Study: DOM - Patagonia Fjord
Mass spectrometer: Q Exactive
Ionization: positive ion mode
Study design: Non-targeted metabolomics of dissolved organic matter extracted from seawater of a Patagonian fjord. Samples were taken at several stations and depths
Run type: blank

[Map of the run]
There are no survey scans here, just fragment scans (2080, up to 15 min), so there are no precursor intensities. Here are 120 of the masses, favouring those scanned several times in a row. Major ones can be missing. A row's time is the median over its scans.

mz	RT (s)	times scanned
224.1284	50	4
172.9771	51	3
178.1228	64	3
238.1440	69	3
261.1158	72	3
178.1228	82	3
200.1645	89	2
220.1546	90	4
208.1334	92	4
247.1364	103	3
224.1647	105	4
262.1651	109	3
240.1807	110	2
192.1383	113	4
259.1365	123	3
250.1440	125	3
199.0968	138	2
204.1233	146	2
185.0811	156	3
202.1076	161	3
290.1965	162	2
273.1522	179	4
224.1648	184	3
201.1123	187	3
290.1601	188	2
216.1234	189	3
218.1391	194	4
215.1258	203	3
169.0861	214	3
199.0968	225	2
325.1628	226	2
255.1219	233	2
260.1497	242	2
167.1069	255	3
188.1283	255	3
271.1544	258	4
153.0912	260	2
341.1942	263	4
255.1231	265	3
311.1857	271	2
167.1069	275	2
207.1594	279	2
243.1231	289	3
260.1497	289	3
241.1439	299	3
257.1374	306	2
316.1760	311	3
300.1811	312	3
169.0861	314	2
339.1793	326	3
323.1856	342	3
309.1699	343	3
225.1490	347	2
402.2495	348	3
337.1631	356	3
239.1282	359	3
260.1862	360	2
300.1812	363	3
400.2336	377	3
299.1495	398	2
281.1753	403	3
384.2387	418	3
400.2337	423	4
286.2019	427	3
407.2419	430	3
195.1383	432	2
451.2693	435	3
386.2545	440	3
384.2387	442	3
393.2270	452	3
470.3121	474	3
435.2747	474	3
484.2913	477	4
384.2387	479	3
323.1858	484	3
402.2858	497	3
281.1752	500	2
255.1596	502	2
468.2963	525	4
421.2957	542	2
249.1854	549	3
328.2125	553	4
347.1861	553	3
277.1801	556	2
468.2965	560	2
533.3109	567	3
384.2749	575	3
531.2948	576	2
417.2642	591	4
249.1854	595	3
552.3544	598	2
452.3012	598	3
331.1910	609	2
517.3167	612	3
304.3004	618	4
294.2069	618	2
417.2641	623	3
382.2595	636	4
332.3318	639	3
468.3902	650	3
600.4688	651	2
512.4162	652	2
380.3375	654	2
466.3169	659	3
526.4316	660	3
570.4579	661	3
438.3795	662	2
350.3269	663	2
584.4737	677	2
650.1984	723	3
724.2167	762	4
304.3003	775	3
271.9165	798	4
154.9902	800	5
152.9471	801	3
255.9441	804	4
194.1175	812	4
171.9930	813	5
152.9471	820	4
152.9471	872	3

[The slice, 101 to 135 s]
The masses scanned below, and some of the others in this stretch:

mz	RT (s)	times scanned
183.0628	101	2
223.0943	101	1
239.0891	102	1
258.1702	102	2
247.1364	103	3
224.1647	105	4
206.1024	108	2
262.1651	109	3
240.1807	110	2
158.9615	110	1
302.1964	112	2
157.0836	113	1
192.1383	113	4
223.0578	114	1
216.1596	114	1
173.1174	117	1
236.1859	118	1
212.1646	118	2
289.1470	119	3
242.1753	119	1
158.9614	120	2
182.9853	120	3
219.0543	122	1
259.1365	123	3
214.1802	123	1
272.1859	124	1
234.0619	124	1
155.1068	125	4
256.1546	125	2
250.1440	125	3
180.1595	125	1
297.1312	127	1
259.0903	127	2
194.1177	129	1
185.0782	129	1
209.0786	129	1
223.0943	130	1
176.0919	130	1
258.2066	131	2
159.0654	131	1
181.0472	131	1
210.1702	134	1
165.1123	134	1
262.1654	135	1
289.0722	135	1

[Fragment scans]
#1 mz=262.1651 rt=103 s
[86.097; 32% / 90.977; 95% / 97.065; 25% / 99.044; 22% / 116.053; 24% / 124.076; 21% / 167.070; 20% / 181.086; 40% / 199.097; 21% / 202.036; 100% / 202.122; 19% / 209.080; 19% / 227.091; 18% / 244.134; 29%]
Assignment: Ion formula probably C12H24NO5+. This spectrum alone may not be enough to confirm it.

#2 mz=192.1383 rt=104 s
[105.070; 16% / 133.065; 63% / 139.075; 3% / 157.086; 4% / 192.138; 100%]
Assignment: Fragments: 133.065 C9H9O+, 105.070 C8H9+. Composition C12H18NO+; not identified further. Estimated probability 0.98.
Ranked candidates for C12H18NO [M]+:
  (4-acetylphenyl)methyl-trimethylazanium, CC(=O)c1ccc(C[N+](C)(C)C)cc1: 0.40
  trimethyl-(2-oxo-1-phenylpropyl)azanium, CC(=O)C(c1ccccc1)[N+](C)(C)C: 0.04
  none of these: 0.56

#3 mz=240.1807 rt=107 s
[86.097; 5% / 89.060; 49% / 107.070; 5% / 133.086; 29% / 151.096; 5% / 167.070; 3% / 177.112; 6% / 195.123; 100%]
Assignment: Mass differences fit C2H7N to 195.123. Fragment formulas: 195.123 C8H19O5+, 89.060 C4H9O2+. Likely 3,6,9,12-Tetraoxatetradecan-1-ol, CCOCCOCCOCCOCCO (C10H22O5, [M+NH4]+). Estimated probability 0.73. Class: Organooxygen compounds.
Ranked candidates for C10H22O5 [M+NH4]+:
  3,6,9,12-Tetraoxatetradecan-1-ol, CCOCCOCCOCCOCCO: 0.73
  none of these: 0.27

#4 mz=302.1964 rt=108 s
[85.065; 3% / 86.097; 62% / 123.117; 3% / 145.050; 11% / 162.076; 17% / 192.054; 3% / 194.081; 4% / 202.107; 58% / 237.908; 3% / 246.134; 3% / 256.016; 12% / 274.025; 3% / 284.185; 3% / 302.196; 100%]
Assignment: Assigned product ions: 284.185 C15H26NO4+, 202.107 C9H16NO4+, 162.076 C6H12NO4+, 145.050 C6H9O4+, 86.097 C5H12N+, 85.065 C5H9O+. Ion formula probably C15H28NO5+. Estimated probability 0.61.
Ranked candidates for C15H27NO5 [M+H]+:
  CC1(C)CC(O)CC(C)(C)N1CCOC(=O)CCC(=O)O: 0.20
  CC1(C)CC(O)CC(C)(C)N1C(CCCC(=O)O)C(=O)O (in silico): 0.09
  CC1(C)CC(O)CC(C)(C)N1CCOC(=O)CCOC=O: 0.04
  none of these: 0.67

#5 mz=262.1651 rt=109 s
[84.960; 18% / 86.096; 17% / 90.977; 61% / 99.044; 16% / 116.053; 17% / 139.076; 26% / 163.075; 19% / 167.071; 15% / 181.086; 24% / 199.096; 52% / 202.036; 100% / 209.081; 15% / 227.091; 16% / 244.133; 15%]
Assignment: Ion formula probably C12H24NO5+. This spectrum alone may not be enough to confirm it.

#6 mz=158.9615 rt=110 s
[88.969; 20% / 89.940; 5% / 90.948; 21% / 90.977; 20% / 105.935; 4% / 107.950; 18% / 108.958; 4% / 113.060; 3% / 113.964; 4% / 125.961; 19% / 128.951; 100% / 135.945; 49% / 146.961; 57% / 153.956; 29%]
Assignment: Reads as salt cluster ion. Estimated probability 0.80.

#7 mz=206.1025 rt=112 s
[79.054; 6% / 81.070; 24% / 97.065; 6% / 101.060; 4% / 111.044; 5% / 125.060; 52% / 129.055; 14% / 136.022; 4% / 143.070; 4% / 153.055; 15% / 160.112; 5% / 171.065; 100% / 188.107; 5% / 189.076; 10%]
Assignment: Assigned product ions: 171.065 C8H11O4+, 153.055 C8H9O3+, 125.060 C7H9O2+, 81.070 C6H9+. Likely formula C8H12O5 ([M+NH4]+, ion C8H16NO5+). Estimated probability 0.99.

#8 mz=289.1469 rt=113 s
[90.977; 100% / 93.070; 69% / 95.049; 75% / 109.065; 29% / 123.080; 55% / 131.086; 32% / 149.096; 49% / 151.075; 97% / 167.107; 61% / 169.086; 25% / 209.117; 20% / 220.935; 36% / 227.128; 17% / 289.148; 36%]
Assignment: Fragments with one fitting formula: 167.107 C10H15O2+, 131.086 C10H11+, 109.065 C7H9O+, 95.049 C6H7O+, 93.070 C7H9+. Formula: undetermined. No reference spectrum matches.

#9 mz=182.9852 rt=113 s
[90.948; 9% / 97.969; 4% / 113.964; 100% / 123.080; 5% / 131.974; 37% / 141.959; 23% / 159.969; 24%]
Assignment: Reads as inorganic or metal-containing ion. A better scan would help confirm this. Estimated probability 0.75.

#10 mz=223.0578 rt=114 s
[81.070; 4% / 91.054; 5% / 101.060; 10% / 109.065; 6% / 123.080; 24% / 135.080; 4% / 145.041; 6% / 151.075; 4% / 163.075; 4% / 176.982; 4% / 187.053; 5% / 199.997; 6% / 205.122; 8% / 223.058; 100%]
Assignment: Fragments with one fitting formula: 109.065 C7H9O+, 101.060 C5H9O2+, 91.054 C7H7+, 81.070 C6H9+. Commonly read as 91.054 (benzyl or tropylium), though other structures fit. Formula: undetermined. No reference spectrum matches.

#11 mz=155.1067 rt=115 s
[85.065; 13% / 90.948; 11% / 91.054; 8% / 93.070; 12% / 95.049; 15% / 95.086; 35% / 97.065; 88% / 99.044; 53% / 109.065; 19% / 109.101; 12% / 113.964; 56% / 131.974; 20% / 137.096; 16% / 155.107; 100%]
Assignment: Mass differences fit H2O to 137.096, C2H6O to 109.065, C4H8 to 99.044, C2H4O2 to 95.086. Peaks explained: 109.065 C7H9O+, 99.044 C5H7O2+, 97.065 C6H9O+, 95.086 C7H11+. Likely formula C9H14O2 ([M+H]+, ion C9H15O2+). Estimated probability 0.83.

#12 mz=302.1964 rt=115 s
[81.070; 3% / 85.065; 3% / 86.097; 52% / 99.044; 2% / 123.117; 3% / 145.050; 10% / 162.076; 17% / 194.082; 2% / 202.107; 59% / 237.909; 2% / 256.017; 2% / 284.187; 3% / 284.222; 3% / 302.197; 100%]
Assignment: Assigned product ions: 202.107 C9H16NO4+, 162.076 C6H12NO4+, 145.050 C6H9O4+, 86.097 C5H12N+, 85.065 C5H9O+, 81.070 C6H9+. Tentatively CC1(C)CC(O)CC(C)(C)N1CCOC(=O)CCC(=O)O (C15H27NO5, [M+H]+). Estimated probability 0.69.
Ranked candidates for C15H27NO5 [M+H]+:
  CC1(C)CC(O)CC(C)(C)N1CCOC(=O)CCC(=O)O: 0.69
  none of these: 0.31

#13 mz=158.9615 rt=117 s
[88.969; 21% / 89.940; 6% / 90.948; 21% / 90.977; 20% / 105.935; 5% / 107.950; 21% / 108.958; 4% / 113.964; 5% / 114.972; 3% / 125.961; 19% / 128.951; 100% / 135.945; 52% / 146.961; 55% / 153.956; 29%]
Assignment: Reads as salt cluster ion. Estimated probability 0.80.

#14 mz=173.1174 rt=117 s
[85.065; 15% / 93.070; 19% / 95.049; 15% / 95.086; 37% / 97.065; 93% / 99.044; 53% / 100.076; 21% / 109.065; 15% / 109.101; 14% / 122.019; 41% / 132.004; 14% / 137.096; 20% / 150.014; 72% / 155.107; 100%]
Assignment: Fragments: 155.107 C9H15O2+, 99.044 C5H7O2+, 97.065 C6H9O+, 95.086 C7H11+. Composition C9H17O3+; not identified further. Estimated probability 1.00.

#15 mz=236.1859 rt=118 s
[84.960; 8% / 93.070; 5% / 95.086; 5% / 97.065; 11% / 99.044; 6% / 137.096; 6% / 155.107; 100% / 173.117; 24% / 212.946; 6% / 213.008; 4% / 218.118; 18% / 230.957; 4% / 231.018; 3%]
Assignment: Fragments: 173.117 C9H17O3+, 155.107 C9H15O2+, 97.065 C6H9O+. Ion formula probably C11H26NO4+. Estimated probability 0.81.

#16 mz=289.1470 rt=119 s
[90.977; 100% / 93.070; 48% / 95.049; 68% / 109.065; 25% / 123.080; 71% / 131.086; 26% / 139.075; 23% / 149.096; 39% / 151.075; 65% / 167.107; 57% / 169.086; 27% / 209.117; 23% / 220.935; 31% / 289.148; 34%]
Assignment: Fragments with one fitting formula: 169.086 C9H13O3+, 167.107 C10H15O2+, 131.086 C10H11+, 95.049 C6H7O+, 93.070 C7H9+. Formula: undetermined. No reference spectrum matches.

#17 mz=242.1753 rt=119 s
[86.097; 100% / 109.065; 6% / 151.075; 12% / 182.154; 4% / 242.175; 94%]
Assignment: Fragment formulas: 109.065 C7H9O+, 86.097 C5H12N+. Likely formula C13H23NO3 ([M+H]+, ion C13H24NO3+). Estimated probability 0.74.

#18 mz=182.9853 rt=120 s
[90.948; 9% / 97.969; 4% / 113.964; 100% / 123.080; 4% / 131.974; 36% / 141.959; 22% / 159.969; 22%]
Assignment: Reads as inorganic or metal-containing ion. A better scan would help confirm this. Estimated probability 0.77.

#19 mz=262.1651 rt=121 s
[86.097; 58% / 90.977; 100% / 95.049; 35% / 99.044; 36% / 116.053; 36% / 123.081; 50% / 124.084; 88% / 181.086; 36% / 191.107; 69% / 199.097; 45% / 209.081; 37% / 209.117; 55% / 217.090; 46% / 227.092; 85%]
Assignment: Fragments with one fitting formula: 99.044 C5H7O2+, 86.097 C5H12N+. Commonly read as 86.097 (leucine or isoleucine immonium), though other structures fit. Formula: undetermined. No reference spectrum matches.

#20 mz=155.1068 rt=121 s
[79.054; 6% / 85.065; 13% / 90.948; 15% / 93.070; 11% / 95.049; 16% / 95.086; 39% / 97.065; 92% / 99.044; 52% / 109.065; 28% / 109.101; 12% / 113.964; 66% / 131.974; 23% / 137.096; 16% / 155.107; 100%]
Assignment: Mass differences fit H2O to 137.096, C2H6O to 109.065, C4H8 to 99.044, C2H4O2 to 95.086. Assigned ions: 99.044 C5H7O2+, 97.065 C6H9O+, 95.086 C7H11+. Likely formula C9H14O2 ([M+H]+, ion C9H15O2+). Estimated probability 0.83.
Ranked candidates for C9H14O2 [M+H]+:
  4-Oxo-2-nonenal, CCCCCC(=O)C=CC=O: 0.06
  5-pentyl-3H-furan-2-one, CCCCCC1=CCC(=O)O1: 0.06
  2-propan-2-ylcyclohexane-1,4-dione, CC(C)C1CC(=O)CCC1=O: 0.03
  none of these: 0.85

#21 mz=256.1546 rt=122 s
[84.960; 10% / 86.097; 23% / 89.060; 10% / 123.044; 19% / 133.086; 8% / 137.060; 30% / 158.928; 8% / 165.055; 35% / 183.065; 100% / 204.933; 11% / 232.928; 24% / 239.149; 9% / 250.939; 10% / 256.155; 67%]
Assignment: Assigned product ions: 183.065 C9H11O4+, 137.060 C8H9O2+, 123.044 C7H7O2+, 89.060 C4H9O2+, 86.097 C5H12N+. Composition C13H22NO4+; not identified further. Estimated probability 0.99.

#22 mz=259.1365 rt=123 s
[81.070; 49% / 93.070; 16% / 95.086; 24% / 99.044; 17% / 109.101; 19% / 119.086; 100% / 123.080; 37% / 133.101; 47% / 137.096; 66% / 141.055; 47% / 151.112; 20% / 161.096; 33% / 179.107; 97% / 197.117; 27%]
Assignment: Assigned ions: 179.107 C11H15O2+, 137.096 C9H13O+, 119.086 C9H11+, 81.070 C6H9+. Ion formula probably C13H23O3S+. Estimated probability 0.53.

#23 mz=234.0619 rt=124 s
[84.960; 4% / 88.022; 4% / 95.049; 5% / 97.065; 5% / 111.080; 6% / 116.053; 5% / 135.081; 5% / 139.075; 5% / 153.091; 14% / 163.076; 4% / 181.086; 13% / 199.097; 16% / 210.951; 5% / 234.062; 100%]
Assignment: Fragments with one fitting formula: 95.049 C6H7O+. Formula: undetermined. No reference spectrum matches.

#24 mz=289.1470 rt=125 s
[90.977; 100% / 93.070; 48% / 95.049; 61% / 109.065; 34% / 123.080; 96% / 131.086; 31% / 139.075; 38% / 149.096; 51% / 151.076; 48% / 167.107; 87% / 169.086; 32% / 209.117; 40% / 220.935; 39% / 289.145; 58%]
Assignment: Fragments with one fitting formula: 169.086 C9H13O3+, 167.107 C10H15O2+, 109.065 C7H9O+, 95.049 C6H7O+, 93.070 C7H9+. Formula: undetermined. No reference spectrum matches.

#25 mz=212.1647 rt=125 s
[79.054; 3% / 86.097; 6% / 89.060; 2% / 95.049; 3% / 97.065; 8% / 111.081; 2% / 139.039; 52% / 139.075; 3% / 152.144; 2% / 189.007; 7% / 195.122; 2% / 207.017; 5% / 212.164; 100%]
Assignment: Composition C12H22NO2+; not identified further. Another ion of the same compound would help confirm this.

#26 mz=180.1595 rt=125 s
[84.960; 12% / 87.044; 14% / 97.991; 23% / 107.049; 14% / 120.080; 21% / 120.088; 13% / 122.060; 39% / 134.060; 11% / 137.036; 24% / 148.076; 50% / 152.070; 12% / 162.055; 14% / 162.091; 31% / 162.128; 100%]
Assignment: Formula: undetermined. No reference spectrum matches.

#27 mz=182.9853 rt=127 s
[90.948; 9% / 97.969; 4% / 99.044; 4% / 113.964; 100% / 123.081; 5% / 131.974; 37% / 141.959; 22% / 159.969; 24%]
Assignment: Reads as inorganic or metal-containing ion. A better scan would help confirm this. Estimated probability 0.78.

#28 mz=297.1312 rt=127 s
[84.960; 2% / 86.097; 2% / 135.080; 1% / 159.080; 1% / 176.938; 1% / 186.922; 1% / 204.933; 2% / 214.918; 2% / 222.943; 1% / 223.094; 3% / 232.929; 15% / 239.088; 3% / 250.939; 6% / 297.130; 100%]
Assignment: Reads as inorganic or metal-containing ion. Estimated probability 0.80.

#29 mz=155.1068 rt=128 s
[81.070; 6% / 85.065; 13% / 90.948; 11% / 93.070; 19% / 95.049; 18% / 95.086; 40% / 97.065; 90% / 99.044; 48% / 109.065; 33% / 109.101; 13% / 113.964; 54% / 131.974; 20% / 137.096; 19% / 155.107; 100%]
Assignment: Mass differences fit H2O to 137.096, C2H6O to 109.065, C4H8 to 99.044, C2H4O2 to 95.086. Peaks explained: 99.044 C5H7O2+, 97.065 C6H9O+. Likely formula C9H14O2 ([M+H]+, ion C9H15O2+). Estimated probability 0.84.

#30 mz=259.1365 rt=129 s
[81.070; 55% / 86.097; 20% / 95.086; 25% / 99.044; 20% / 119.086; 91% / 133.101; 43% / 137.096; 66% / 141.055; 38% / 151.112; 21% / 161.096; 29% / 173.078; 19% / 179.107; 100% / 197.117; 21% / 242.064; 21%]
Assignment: Fragments with one fitting formula: 151.112 C10H15O+, 141.055 C7H9O3+, 137.096 C9H13O+, 95.086 C7H11+, 81.070 C6H9+. Formula: undetermined. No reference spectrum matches.

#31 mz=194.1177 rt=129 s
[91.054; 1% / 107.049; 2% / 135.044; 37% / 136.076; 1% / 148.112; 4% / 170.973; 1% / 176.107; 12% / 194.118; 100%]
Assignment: Peaks explained: 176.107 C11H14NO+, 148.112 C10H14N+, 135.044 C8H7O2+. Likely formula C11H15NO2 ([M+H]+, ion C11H16NO2+). Estimated probability 0.85.
Ranked candidates for C11H15NO2 [M+H]+:
  2-phenyl-2-(propylamino)acetic acid, CCCNC(C(=O)O)c1ccccc1: 0.11
  2-phenyl-2-(trimethylazaniumyl)acetate, C[N+](C)(C)C(C(=O)[O-])c1ccccc1: 0.07
  none of these: 0.82

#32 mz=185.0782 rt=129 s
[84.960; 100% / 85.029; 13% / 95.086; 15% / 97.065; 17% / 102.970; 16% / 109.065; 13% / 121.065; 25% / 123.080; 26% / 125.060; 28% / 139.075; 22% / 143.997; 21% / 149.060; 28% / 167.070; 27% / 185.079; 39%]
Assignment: Formula: undetermined. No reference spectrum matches.

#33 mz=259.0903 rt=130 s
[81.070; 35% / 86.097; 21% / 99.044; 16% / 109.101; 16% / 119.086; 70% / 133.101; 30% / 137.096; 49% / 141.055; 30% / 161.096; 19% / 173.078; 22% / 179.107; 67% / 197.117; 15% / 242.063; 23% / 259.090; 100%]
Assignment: Mass differences fit NH3 to 242.063. Fragments with one fitting formula: 119.086 C9H11+, 99.044 C5H7O2+, 81.070 C6H9+. Formula: undetermined. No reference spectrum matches.

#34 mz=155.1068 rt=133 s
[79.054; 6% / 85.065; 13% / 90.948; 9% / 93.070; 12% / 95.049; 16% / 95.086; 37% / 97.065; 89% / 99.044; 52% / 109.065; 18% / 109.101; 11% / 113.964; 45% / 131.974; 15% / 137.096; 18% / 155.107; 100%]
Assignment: Mass differences fit H2O to 137.096, C2H6O to 109.065, C4H8 to 99.044, C2H4O2 to 95.086. Peaks explained: 99.044 C5H7O2+, 97.065 C6H9O+, 95.086 C7H11+. Likely formula C9H14O2 ([M+H]+, ion C9H15O2+). Estimated probability 0.84.

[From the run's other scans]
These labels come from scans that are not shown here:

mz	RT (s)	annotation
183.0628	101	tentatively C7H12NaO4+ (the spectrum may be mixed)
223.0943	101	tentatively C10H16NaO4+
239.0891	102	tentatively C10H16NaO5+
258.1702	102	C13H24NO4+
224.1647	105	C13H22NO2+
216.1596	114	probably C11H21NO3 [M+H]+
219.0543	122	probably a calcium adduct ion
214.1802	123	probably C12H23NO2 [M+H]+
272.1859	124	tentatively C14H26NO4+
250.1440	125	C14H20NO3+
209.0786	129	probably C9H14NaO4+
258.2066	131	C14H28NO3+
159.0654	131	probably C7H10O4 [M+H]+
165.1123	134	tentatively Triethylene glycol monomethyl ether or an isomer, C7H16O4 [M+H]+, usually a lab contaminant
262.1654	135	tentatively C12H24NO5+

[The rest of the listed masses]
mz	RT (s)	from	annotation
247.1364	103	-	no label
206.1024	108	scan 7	probably C8H12O5 [M+NH4]+
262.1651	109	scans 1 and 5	tentatively C12H24NO5+
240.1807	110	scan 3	likely 3,6,9,12-Tetraoxatetradecan-1-ol, C10H22O5 [M+NH4]+, usually a lab contaminant
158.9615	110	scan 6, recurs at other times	probably a salt cluster ion (perhaps background, or a peak's tail)
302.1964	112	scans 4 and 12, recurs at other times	tentatively CC1(C)CC(O)CC(C)(C)N1CCOC(=O)CCC(=O)O, C15H27NO5 [M+H]+, usually a lab contaminant (perhaps background, or a peak's tail)
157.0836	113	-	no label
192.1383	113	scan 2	C12H18NO+
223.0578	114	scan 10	no label
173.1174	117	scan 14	C9H17O3+
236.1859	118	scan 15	tentatively C11H26NO4+
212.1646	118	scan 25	probably C12H22NO2+
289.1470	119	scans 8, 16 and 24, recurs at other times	no label (perhaps background, or a peak's tail)
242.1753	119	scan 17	probably C13H23NO3 [M+H]+
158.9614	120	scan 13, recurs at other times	probably a salt cluster ion (perhaps background, or a peak's tail)
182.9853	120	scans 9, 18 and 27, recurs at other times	probably an inorganic or metal-containing ion (perhaps background, or a peak's tail)
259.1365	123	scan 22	tentatively C13H23O3S+
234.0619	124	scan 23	no label
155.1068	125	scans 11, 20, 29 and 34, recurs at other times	probably C9H14O2 [M+H]+ (perhaps background, or a peak's tail)
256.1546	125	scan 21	C13H22NO4+
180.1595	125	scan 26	no label
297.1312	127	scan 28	probably an inorganic or metal-containing ion
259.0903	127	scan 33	no label
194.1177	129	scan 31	probably C11H15NO2 [M+H]+
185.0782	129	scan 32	no label
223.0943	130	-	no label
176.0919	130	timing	probably [M+NH4]+ of the molecule that gives 159.0654 (C7H10O4)
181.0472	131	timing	probably [M+Na]+ of the molecule that gives 159.0654 (C7H10O4)
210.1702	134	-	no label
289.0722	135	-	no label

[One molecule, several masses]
- At 131 s, 3 masses probably come from one molecule, C7H10O4: 159.0654 [M+H]+, 181.0472 [M+Na]+ and 176.0919 [M+NH4]+.